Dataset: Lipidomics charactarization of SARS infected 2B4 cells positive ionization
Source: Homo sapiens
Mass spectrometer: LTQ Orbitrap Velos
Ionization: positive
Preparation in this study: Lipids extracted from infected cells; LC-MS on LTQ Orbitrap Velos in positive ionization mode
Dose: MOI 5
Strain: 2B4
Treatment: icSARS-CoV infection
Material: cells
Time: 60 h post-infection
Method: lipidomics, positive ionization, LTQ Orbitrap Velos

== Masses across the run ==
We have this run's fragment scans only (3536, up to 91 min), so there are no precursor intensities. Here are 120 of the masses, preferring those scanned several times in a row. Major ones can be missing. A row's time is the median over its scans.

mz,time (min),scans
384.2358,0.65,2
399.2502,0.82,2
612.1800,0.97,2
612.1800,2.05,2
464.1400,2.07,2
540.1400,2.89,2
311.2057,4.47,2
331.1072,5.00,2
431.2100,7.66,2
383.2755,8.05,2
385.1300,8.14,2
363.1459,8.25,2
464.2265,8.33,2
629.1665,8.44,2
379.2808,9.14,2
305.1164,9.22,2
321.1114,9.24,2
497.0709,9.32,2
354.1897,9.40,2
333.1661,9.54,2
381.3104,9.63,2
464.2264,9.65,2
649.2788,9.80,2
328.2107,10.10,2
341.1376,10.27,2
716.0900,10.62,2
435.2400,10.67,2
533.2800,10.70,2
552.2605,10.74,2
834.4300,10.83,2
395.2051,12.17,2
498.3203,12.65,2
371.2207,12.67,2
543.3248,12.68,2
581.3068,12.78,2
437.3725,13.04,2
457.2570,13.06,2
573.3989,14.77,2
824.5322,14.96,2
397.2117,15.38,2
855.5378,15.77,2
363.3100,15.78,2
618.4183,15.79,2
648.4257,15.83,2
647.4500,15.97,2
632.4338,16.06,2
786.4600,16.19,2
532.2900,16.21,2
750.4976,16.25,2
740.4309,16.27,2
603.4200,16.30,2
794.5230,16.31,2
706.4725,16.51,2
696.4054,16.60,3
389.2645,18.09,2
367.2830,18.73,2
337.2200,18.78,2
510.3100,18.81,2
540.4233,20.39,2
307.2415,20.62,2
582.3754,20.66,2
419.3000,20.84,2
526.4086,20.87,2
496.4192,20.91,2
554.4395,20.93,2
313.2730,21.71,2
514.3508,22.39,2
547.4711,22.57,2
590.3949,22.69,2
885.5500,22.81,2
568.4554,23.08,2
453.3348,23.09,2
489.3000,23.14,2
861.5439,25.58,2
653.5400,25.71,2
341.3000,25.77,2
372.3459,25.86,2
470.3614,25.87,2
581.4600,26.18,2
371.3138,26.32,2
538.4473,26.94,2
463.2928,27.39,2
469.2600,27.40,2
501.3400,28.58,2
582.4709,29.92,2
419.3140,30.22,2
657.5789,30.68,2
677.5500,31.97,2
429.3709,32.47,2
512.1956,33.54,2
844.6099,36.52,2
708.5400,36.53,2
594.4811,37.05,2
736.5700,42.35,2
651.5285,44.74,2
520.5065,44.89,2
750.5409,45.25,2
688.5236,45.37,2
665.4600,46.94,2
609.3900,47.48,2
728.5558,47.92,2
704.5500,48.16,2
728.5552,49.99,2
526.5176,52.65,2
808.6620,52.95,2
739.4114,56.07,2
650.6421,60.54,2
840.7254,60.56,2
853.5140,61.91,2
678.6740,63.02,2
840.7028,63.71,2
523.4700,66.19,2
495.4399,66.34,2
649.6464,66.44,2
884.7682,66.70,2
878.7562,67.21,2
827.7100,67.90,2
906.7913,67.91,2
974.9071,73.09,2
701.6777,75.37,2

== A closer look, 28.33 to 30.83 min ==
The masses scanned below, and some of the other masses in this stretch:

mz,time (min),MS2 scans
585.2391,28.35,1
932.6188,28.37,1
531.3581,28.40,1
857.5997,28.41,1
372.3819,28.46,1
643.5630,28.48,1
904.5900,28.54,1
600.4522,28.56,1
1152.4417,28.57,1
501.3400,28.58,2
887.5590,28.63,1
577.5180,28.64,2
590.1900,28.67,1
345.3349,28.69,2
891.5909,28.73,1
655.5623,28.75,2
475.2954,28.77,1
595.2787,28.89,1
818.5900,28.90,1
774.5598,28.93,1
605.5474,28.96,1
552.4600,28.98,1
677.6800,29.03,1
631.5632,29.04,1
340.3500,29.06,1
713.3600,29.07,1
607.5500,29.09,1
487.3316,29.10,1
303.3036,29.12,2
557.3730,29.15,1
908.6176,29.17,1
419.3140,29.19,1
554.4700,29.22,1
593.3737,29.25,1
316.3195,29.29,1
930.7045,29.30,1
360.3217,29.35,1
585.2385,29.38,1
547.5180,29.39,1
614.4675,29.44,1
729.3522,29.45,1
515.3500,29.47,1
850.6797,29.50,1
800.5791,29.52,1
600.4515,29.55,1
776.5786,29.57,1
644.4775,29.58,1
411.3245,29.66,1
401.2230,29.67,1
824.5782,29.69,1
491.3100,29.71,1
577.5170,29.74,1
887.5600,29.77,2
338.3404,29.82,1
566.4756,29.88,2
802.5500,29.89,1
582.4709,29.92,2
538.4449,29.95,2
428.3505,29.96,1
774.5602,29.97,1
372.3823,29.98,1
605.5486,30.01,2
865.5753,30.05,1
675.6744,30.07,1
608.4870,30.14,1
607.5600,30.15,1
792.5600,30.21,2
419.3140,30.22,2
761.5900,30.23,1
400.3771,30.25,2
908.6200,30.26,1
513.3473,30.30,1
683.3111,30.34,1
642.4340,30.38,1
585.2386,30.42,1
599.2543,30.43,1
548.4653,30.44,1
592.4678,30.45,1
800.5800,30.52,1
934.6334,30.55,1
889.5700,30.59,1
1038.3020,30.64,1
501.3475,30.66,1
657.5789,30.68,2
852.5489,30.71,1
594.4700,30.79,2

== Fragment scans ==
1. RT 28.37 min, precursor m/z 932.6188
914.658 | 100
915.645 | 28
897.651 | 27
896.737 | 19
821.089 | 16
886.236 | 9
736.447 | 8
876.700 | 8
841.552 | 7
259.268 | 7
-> Ion formula probably C49H91NO13P+. Much of the strong signal is not assigned to this ion.

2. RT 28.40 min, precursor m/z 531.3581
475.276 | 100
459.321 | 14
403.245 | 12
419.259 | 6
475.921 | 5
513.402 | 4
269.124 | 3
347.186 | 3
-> Ion formula probably C32H52O4P+. This scan alone may not settle the call. Much of the strong signal is not assigned to this ion.

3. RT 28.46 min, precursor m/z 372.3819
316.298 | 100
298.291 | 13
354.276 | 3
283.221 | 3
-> Ion formula probably C23H50NO2+. This scan alone may not settle the call. Much of the strong signal is not assigned to this ion.

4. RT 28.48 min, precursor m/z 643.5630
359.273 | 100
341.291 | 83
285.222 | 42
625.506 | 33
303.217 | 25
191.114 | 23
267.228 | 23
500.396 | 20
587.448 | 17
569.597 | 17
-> Ion formula probably C42H75O4+. This scan alone may not settle the call. Much of the strong signal is not assigned to this ion.

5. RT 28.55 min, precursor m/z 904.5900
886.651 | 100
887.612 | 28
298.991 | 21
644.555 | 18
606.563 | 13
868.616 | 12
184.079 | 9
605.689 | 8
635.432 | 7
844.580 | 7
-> Ion formula probably C45H88NNaO13P+. Another ion of the same compound would help confirm this. Much of the strong signal is not assigned to this ion.

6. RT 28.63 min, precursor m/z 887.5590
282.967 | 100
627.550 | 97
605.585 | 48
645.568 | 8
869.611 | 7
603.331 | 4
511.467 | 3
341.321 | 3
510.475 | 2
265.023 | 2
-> Ion formula probably C47H84O13P+. This scan alone may not settle the call.
Annotated peaks: 645.568: C38H77O7+; 605.585: C40H77O3+

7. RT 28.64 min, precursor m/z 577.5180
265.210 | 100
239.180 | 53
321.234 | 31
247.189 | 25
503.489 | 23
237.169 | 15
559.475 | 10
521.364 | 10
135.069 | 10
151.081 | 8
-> Composition C37H69O4+; not identified further. This scan alone may not settle the call.

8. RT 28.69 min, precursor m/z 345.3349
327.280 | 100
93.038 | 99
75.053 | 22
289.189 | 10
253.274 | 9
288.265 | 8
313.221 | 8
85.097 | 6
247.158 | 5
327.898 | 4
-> Ion formula probably C21H45O3+. This scan alone may not settle the call. Much of the strong signal is not assigned to this ion.

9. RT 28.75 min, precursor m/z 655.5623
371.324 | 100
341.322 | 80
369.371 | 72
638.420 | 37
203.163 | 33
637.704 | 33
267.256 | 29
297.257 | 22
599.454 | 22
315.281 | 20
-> Composition C43H75O4+; not identified further. This scan alone may not settle the call.

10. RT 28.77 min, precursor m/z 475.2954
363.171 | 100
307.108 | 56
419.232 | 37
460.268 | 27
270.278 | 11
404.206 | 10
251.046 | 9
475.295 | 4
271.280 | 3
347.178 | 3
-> C28H44O4P+; most likely C28H43O4P as [M+H]+. No structure assigned.
Possible structures for C28H43O4P [M+H]+ (probability): bis(2,4-ditert-butylphenyl) hydrogen phosphate, CC(C)(C)c1ccc(OP(=O)(O)Oc2ccc(C(C)(C)C)cc2C(C)(C)C)c(C(C)(C)C)c1: 35%; bis(3,5-ditert-butyl-4-hydroxyphenyl)phosphinic acid, CC(C)(C)c1cc(P(=O)(O)c2cc(C(C)(C)C)c(O)c(C(C)(C)C)c2)cc(C(C)(C)C)c1O: 6%; CC(C)(C)c1cc(-c2cc(C(C)(C)C)cc(C(C)(C)C)c2OP(O)O)c(O)c(C(C)(C)C)c1: 5%; bis(3,5-ditert-butylphenyl) hydrogen phosphate, CC(C)(C)c1cc(OP(=O)(O)Oc2cc(C(C)(C)C)cc(C(C)(C)C)c2)cc(C(C)(C)C)c1: 5%; CC(C)(C)c1cc(OPOc2cc(C(C)(C)C)c(O)c(C(C)(C)C)c2)cc(C(C)(C)C)c1O (in silico): 4%; not listed: 45%
Annotated peaks: 475.295: precursor; 419.232: C24H36O4P+; 363.171: C20H28O4P+; 307.108: C16H20O4P+; 251.046: C12H12O4P+

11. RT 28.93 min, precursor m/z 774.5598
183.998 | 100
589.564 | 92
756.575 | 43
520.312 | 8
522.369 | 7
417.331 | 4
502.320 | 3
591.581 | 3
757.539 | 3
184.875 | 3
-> Ion formula probably C42H81NO9P+. Another ion of the same compound would help confirm this. Much of the strong signal is not assigned to this ion.

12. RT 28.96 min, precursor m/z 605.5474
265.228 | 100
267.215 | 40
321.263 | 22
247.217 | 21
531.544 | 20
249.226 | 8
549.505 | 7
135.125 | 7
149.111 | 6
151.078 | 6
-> Composition C39H73O4+; not identified further. This scan alone may not settle the call.

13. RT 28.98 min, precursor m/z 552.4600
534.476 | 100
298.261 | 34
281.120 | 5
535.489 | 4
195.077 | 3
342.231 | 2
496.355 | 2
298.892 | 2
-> Ion formula probably C33H62NO5+. This scan alone may not settle the call.

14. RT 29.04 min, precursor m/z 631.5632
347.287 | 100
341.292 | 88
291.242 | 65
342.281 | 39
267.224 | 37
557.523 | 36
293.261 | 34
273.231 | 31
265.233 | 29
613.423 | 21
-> Composition C41H75O4+; not identified further. This scan alone may not settle the call. Much of the strong signal is not assigned to this ion.

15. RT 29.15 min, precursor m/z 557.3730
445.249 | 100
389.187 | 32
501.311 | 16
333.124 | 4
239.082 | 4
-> Neutral losses: C4H8 to 501.311. Tentative formulas, best first: C34H54O4P+, score 0.42. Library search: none.

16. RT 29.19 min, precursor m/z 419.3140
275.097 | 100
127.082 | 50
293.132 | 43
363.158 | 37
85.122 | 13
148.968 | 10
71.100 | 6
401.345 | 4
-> Composition C26H43O4+; not identified further. This scan alone may not settle the call. Much of the strong signal is not assigned to this ion.

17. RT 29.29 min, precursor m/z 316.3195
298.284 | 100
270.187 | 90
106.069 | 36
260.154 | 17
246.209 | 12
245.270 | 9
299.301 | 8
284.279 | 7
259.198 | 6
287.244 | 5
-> Ion formula probably C19H42NO2+.

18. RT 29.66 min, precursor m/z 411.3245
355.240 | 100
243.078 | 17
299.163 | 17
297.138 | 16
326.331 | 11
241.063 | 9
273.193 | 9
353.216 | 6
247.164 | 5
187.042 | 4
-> Ion formula probably C28H43O2+. This scan alone may not settle the call. Much of the strong signal is not assigned to this ion.

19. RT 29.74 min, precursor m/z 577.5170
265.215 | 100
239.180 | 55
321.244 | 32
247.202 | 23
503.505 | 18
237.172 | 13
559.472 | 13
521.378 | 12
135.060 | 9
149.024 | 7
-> C37H69O4+; most likely C37H70O5 as [M+H-H2O]+. No structure assigned. Class: Glycerolipids. This scan alone may not settle the call.
Annotated peaks: 265.215: C17H29O2+; 239.180: C18H23+

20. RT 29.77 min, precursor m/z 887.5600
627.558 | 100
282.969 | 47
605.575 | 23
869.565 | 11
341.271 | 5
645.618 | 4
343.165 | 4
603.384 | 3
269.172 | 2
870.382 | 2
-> C45H85NaO13P+; most likely C45H85O13P as [M+Na]+. No structure assigned. Class: Glycerophospholipids. This scan alone may not settle the call.

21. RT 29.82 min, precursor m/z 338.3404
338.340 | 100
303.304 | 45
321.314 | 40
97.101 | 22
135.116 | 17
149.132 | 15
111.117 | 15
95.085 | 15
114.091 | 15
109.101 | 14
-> C22H44NO+; most likely C22H43NO as [M+H]+. No structure assigned. Class: Fatty Acyls.
Annotated peaks: 338.340: precursor; 321.314: C22H41O+; 303.304: C22H39+; 149.132: C11H17+; 135.116: C10H15+; 114.091: C6H12NO+; 111.117: C8H15+; 109.101: C8H13+; 97.101: C7H13+; 95.085: C7H11+

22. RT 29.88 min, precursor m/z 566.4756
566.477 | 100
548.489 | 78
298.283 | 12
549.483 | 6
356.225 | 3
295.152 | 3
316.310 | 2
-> Ion formula probably C34H64NO5+. This scan alone may not settle the call.

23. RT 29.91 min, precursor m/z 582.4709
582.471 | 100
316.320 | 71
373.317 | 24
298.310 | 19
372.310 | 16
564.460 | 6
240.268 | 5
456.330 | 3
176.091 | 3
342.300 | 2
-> Ion C34H64NO6+; neutral C34H63NO6, RDBE 4; structure open.
Annotated peaks: 582.471: precursor; 564.460: C34H62NO5+; 372.310: C21H42NO4+; 316.320: C19H42NO2+; 298.310: C19H40NO+; 240.268: C16H34N+

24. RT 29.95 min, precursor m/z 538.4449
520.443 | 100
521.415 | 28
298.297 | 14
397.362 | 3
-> Ion formula probably C32H60NO5+. Much of the strong signal is not assigned to this ion.

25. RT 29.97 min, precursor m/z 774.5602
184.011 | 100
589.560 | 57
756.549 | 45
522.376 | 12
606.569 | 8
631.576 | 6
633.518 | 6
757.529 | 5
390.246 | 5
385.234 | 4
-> Ion formula probably C42H81NO9P+.

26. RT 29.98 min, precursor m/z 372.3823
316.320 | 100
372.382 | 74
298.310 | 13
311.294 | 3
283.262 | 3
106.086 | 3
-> Composition C23H50NO2+; not identified further.
Annotated peaks: 372.382: precursor; 316.320: C19H42NO2+; 298.310: C19H40NO+

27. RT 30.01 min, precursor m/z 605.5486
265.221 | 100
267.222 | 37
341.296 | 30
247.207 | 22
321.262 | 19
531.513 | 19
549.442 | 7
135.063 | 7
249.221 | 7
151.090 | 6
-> Ion formula probably C39H73O4+. This scan alone may not settle the call.

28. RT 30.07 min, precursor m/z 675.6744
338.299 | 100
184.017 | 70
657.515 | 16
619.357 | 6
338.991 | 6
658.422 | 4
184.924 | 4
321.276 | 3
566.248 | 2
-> Ion formula probably C44H87N2O2+. This scan alone may not settle the call.

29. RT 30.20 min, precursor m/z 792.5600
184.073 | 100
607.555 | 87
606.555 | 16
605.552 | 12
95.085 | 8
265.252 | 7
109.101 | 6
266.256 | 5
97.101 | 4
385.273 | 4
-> By mass alone: 109.101 C8H13+, 95.085 C7H11+. Formula: undetermined. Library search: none.

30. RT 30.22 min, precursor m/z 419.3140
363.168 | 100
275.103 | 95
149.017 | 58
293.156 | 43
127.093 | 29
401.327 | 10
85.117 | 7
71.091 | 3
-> Composition C26H43O4+; not identified further. This scan alone may not settle the call. Much of the strong signal is not assigned to this ion.

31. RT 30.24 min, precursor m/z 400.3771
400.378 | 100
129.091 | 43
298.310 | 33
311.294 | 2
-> Ion formula probably C24H50NO3+.
Annotated peaks: 400.378: precursor; 311.294: C20H39O2+; 298.310: C19H40NO+; 129.091: C7H13O2+

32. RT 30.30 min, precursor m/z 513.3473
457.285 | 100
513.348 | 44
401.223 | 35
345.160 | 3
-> Ion formula probably C32H50O3P+.
Possible structures for C32H49O3P [M+H]+ (probability): CC(C)COp1oc2c(C(C)(C)C)cc(C(C)(C)C)cc2c2cc(C(C)(C)C)cc(C(C)(C)C)c2o1: 12%; CCCCOp1oc2c(C(C)(C)C)cc(C(C)(C)C)cc2c2cc(C(C)(C)C)cc(C(C)(C)C)c2o1 (in silico): 8%; CC(C)COp1oc2c(CC(C)C)cc(CC(C)C)cc2c2cc(CC(C)C)cc(CC(C)C)c2o1: 4%; not listed: 76%
Annotated peaks: 513.348: precursor; 457.285: C28H42O3P+; 401.223: C24H34O3P+

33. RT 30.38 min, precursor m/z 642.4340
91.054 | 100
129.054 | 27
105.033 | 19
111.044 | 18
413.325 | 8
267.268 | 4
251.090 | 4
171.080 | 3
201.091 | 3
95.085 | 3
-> C38H60NO7+; most likely C38H56O7 as [M+NH4]+. No structure assigned.
Possible structures for C38H56O7 [M+NH4]+ (probability): CCCCCCCCCCCCCCCCCC(=O)OCC(O)C1OC(c2ccccc2)OC2COC(c3ccccc3)OC21: 12%; CC(C)CCCCCCCCCCCCCCC(=O)OCC(O)C1OC(c2ccccc2)OC2COC(c3ccccc3)OC21: 4%; not listed: 84%
Annotated peaks: 413.325: C24H45O5+; 267.268: C18H35O+; 129.054: C6H9O3+; 111.044: C6H7O2+; 105.033: C7H5O+; 91.054: C7H7+

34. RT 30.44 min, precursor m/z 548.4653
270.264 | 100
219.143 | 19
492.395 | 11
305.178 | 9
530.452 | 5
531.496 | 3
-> Ion formula probably C34H62NO4+. This scan alone may not settle the call. Much of the strong signal is not assigned to this ion.

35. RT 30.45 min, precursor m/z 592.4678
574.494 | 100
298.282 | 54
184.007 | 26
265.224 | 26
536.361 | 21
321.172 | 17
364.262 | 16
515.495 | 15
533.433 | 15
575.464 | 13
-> Composition C32H67NO6P+; not identified further. This scan alone may not settle the call.

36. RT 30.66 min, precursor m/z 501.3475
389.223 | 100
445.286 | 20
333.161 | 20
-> C31H50O3P+; most likely C31H49O3P as [M+H]+. No structure assigned. Class: Benzene and substituted derivatives.
Annotated peaks: 445.286: C27H42O3P+; 389.223: C23H34O3P+; 333.161: C19H26O3P+

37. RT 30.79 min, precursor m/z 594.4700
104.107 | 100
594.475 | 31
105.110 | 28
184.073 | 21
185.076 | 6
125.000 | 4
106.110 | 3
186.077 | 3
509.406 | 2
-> Ion formula probably C35H64NO6+. This scan alone may not settle the call.
Annotated peaks: 594.475: precursor; 104.107: C5H14NO+

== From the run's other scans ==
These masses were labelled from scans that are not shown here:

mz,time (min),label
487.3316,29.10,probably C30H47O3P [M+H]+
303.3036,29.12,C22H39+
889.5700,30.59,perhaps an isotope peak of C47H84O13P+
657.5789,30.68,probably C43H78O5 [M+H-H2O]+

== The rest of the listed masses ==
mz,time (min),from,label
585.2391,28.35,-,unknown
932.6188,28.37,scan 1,tentatively C49H91NO13P+ (the spectrum may be mixed)
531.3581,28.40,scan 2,tentatively C32H52O4P+ (the spectrum may be mixed)
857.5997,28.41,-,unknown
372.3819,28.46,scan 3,tentatively C23H50NO2+ (the spectrum may be mixed)
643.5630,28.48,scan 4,tentatively C42H75O4+ (the spectrum may be mixed)
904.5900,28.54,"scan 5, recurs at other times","tentatively C45H88NNaO13P+ (the spectrum may be mixed) (perhaps background, or a peak's tail)"
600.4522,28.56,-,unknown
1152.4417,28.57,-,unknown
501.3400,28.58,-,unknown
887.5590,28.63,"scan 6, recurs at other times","tentatively C47H84O13P+ (perhaps background, or a peak's tail)"
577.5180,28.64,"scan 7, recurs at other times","probably C37H69O4+ (perhaps background, or a peak's tail)"
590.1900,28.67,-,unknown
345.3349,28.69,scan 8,tentatively C21H45O3+ (the spectrum may be mixed)
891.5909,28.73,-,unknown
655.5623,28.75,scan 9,probably C43H75O4+
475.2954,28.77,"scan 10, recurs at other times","probably C28H43O4P [M+H]+ (perhaps background, or a peak's tail)"
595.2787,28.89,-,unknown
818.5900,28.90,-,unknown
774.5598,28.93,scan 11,tentatively C42H81NO9P+ (the spectrum may be mixed)
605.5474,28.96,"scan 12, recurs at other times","probably C39H73O4+ (perhaps background, or a peak's tail)"
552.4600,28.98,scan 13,tentatively C33H62NO5+
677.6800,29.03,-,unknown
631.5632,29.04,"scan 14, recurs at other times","probably C41H75O4+ (the spectrum may be mixed) (perhaps background, or a peak's tail)"
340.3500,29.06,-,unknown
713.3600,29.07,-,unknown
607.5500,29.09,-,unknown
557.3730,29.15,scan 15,unknown
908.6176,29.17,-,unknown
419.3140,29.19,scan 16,probably C26H43O4+ (the spectrum may be mixed)
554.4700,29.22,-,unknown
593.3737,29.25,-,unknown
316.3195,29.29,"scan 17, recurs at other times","tentatively C19H42NO2+ (perhaps background, or a peak's tail)"
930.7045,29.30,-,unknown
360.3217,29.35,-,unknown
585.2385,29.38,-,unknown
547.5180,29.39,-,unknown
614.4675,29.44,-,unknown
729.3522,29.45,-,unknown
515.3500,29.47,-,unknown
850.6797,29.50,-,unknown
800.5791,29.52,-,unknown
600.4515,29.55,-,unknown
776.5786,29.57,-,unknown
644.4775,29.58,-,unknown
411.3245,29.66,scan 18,tentatively C28H43O2+ (the spectrum may be mixed)
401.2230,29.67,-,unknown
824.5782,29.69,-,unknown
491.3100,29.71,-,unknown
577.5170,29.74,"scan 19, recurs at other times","probably C37H70O5 [M+H-H2O]+ (perhaps background, or a peak's tail)"
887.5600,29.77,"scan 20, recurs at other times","probably C45H85O13P [M+Na]+ (perhaps background, or a peak's tail)"
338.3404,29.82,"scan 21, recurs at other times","probably C22H43NO [M+H]+ (perhaps background, or a peak's tail)"
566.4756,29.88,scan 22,tentatively C34H64NO5+
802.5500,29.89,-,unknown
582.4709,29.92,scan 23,C34H64NO6+
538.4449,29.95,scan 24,tentatively C32H60NO5+ (the spectrum may be mixed)
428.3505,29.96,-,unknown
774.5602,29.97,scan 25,tentatively C42H81NO9P+
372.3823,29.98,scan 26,C23H50NO2+
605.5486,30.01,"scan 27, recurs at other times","tentatively C39H73O4+ (perhaps background, or a peak's tail)"
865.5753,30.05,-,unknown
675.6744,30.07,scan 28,tentatively C44H87N2O2+
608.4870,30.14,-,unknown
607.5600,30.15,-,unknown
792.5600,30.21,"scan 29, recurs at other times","unknown (perhaps background, or a peak's tail)"
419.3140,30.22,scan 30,probably C26H43O4+ (the spectrum may be mixed)
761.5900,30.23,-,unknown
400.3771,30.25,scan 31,tentatively C24H50NO3+
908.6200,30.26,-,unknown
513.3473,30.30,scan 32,tentatively C32H50O3P+
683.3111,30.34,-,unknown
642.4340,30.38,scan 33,probably C38H56O7 [M+NH4]+
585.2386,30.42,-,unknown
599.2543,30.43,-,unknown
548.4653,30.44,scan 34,tentatively C34H62NO4+ (the spectrum may be mixed)
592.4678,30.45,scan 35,probably C32H67NO6P+
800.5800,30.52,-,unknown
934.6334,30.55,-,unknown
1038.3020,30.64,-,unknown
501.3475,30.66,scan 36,probably C31H49O3P [M+H]+
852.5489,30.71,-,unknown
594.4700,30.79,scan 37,tentatively C35H64NO6+